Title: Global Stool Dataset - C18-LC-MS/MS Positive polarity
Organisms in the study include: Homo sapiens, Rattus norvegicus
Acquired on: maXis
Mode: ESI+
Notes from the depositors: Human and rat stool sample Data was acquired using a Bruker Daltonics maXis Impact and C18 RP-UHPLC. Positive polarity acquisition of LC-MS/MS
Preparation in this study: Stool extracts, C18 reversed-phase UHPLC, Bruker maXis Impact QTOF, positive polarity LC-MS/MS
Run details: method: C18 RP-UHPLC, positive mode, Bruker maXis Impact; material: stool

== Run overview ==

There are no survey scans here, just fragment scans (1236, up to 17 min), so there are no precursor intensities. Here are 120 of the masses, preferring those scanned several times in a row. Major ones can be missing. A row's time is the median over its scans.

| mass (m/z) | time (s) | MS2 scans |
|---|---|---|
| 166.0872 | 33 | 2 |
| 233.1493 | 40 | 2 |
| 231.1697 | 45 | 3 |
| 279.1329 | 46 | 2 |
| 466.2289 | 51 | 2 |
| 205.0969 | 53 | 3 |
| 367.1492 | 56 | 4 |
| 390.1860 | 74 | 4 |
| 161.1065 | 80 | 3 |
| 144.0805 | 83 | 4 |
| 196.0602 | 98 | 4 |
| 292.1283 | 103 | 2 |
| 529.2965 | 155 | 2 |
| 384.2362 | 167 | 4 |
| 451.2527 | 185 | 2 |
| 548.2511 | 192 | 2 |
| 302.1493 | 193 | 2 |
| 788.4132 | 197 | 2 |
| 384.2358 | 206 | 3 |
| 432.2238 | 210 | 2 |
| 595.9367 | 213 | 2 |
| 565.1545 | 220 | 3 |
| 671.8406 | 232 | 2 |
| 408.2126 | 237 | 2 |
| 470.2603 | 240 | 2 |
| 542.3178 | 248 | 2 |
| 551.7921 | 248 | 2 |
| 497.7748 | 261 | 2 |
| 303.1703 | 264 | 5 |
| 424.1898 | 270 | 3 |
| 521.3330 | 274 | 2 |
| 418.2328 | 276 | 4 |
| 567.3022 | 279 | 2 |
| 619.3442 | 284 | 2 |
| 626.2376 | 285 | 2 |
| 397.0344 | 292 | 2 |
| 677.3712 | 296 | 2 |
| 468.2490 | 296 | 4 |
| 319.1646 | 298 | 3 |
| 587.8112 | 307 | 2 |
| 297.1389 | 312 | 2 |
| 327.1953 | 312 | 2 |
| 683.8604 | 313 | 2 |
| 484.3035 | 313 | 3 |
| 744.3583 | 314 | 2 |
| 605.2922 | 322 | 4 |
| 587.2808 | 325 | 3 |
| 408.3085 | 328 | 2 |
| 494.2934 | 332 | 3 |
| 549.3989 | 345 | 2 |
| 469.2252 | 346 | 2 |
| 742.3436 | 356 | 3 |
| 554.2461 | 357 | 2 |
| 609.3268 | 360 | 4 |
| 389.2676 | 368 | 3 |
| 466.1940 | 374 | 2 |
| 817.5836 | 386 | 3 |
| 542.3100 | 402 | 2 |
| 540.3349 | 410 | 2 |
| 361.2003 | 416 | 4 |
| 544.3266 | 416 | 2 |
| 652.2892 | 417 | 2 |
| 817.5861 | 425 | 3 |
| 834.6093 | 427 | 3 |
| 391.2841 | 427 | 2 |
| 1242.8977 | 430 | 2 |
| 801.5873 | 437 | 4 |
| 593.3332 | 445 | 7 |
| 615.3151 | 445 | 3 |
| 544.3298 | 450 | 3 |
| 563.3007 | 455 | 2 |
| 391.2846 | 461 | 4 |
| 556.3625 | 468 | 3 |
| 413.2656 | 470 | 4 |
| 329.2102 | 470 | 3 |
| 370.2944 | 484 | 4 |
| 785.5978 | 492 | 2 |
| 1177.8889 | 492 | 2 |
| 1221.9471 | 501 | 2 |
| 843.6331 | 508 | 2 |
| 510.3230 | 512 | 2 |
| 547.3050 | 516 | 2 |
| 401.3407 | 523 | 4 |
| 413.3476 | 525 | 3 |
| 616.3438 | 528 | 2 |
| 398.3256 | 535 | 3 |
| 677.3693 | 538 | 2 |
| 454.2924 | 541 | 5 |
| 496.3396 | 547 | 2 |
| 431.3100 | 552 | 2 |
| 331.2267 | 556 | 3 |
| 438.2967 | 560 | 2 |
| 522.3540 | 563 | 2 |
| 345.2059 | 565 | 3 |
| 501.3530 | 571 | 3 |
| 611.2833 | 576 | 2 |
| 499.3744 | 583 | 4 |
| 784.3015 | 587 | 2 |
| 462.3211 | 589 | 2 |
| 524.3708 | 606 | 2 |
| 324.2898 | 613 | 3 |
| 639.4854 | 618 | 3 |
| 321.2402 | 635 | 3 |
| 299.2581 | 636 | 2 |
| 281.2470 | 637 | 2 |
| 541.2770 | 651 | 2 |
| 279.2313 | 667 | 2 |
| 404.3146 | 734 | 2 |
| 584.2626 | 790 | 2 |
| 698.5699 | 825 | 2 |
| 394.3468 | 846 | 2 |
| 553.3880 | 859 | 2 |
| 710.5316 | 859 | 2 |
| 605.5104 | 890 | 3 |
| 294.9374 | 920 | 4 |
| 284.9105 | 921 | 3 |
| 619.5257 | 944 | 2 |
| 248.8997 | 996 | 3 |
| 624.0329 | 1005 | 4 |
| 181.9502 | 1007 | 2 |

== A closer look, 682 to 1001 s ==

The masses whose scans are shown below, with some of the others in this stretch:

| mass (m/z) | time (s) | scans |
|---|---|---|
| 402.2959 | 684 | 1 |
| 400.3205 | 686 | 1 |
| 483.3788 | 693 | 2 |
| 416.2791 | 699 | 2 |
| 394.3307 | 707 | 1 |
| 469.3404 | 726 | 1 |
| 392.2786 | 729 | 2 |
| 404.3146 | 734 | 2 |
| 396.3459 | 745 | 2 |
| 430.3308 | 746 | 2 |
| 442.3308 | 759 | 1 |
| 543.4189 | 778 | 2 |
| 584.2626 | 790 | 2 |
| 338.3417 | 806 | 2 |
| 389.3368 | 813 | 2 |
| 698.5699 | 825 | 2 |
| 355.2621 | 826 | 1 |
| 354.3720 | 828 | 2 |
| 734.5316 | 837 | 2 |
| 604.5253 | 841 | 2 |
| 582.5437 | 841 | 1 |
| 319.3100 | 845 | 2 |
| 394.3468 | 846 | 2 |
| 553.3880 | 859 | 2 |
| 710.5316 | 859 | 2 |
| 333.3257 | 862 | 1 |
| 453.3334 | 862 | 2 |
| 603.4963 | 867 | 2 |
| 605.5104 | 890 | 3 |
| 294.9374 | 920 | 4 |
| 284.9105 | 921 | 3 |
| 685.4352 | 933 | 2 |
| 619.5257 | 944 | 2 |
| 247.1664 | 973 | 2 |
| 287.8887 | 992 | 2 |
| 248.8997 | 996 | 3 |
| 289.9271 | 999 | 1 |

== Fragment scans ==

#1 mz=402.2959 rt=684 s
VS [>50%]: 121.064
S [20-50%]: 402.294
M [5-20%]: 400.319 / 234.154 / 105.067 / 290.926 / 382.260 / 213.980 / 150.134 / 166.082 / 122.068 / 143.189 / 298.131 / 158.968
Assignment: Best ion formula, uncertain: C23H41NNaO3+. Another ion of the same compound would help confirm this.
Peaks:
- 121.064 C8H9O+
- 402.294 precursor

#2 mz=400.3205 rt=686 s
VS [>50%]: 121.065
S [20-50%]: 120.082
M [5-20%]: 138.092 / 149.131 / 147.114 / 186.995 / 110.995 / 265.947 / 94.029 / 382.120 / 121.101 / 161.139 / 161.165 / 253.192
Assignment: Ion C26H42NO2+, likely [M+H]+ of C26H41NO2; structure open. This scan alone may not settle the call.
Peaks:
- 94.029 C5H4NO+
- 121.065 C8H9O+
- 121.101 C9H13+
- 138.092 C8H12NO+
- 149.131 C11H17+

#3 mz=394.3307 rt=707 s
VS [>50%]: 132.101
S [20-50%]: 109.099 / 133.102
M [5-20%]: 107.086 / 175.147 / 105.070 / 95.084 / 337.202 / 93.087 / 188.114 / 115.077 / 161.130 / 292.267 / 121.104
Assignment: Likely the lipid FA 18:2 amide of leucine (C24H43NO3, [M+H]+).

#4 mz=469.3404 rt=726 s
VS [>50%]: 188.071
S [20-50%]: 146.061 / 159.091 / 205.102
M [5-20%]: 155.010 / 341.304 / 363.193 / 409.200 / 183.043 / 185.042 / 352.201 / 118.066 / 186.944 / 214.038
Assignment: Likely the lipid FA 18:1 amide of tryptophan (C29H44N2O3, [M+H]+).
Peaks:
- 159.091 C10H11N2+
- 183.043 C12H7O2+
- 188.071 C11H10NO2+
- 205.102 C16H13+
- 341.304 C21H41O3+ loss of C8H4N2

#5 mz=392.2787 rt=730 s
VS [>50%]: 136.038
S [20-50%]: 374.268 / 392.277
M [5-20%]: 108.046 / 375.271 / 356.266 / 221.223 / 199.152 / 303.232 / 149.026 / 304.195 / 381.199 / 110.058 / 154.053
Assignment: Ion formula C23H38NO4+; adduct and structure open.
Peaks:
- 136.038 C7H6NO2+
- 303.232 C20H31O2+ loss of C3H7NO2
- 374.268 C23H36NO3+ loss of H2O
- 392.277 precursor

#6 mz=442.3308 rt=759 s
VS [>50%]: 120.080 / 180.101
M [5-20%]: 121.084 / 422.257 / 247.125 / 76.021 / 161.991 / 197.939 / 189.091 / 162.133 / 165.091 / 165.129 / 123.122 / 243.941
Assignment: Best ion formula, uncertain: C28H44NO3+. Much of the strong signal is not assigned to this ion.

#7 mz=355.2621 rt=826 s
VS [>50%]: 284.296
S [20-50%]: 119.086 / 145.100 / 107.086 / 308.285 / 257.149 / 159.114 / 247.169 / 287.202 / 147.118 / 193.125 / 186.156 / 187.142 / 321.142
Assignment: Ion formula C24H35O2+; adduct and structure open. This scan alone may not settle the call.

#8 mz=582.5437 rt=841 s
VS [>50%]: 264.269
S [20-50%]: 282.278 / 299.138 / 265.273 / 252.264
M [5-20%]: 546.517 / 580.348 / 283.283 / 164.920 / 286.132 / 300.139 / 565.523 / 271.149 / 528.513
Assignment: Likely the lipid Cer 36:1;O3 (C36H71NO4, [M+H]+).
Peaks:
- 264.269 C18H34N+
- 282.278 C18H36NO+
- 528.513 C36H66NO+ loss of 3 H2O

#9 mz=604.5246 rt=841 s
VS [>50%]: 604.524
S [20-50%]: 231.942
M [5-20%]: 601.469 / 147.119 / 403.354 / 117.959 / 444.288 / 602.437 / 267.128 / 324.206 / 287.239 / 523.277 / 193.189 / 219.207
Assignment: Comes out with scan 8, and together they fit one molecule, C36H71NO4, as [M+H]+ there and [M+Na]+ here. The ion is then C36H71NNaO4+.

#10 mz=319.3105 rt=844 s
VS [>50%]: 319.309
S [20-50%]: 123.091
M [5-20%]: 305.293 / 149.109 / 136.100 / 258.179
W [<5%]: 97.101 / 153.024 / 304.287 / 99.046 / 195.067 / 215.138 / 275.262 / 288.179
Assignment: Ion formula C21H39N2+; adduct and structure open.
Peaks:
- 97.101 C7H13+
- 123.091 C7H11N2+ loss of C14H28
- 304.287 C20H36N2+•
- 305.293 C20H37N2+ loss of CH2
- 319.309 precursor

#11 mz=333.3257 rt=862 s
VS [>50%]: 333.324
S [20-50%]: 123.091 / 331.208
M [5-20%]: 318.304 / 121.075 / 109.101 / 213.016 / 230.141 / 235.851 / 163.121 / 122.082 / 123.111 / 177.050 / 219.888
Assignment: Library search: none. Formula: undetermined. Small ions: 123.091 C7H11N2+, 121.075 C7H9N2+, 109.101 C8H13+.

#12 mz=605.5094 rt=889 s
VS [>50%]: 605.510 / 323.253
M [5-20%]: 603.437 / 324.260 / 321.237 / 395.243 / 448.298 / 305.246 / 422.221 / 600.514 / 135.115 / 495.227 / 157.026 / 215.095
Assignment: Best ion formula, uncertain: C36H70NaO5+. Another ion of the same compound would help confirm this.

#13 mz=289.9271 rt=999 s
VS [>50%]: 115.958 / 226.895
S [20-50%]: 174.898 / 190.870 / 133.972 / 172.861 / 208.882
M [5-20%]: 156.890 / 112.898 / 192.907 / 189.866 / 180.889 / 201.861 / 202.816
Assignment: Likely inorganic or metal-containing ion.

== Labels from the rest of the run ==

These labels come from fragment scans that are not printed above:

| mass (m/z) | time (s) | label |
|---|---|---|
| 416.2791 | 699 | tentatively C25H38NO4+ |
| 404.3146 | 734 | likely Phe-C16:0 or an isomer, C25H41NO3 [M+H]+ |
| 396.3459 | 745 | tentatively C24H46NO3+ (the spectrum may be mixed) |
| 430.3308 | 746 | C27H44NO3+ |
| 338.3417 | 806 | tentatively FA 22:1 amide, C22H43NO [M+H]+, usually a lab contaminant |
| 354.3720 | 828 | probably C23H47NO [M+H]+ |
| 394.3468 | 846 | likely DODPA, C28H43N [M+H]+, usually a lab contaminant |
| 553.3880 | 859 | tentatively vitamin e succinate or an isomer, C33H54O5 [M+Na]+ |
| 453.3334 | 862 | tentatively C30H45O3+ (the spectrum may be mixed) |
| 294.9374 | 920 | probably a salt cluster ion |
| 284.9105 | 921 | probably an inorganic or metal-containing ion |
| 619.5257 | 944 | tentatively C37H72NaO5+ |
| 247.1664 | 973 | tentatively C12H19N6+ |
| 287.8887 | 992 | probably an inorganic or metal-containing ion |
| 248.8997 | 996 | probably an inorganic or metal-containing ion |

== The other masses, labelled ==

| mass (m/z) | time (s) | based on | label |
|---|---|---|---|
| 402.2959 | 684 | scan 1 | tentatively C23H41NNaO3+ |
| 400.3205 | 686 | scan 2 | probably C26H41NO2 [M+H]+ |
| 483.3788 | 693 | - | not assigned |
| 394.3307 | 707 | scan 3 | likely FA 18:2 amide of leucine, C24H43NO3 [M+H]+ |
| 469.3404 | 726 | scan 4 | likely FA 18:1 amide of tryptophan, C29H44N2O3 [M+H]+ |
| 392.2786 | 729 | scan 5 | C23H38NO4+ |
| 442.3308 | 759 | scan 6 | tentatively C28H44NO3+ (the spectrum may be mixed) |
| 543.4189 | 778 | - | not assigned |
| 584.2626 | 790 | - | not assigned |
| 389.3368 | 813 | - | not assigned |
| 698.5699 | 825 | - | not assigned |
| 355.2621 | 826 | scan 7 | probably C24H35O2+ |
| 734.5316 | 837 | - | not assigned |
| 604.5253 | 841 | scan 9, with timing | probably [M+Na]+ of the molecule that gives 582.5437 (likely Cer 36:1;O3) |
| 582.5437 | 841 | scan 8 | likely Cer 36:1;O3, C36H71NO4 [M+H]+ |
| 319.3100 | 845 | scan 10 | C21H39N2+ |
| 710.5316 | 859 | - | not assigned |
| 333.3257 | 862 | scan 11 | not assigned |
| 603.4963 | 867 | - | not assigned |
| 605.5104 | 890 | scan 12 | tentatively C36H70NaO5+ |
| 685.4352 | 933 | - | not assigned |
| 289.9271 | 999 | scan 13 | probably an inorganic or metal-containing ion |

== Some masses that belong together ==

- At 841 s, 2 masses probably come from one molecule, likely Cer 36:1;O3 (C36H71NO4): 582.5437 [M+H]+ and 604.5253 [M+Na]+.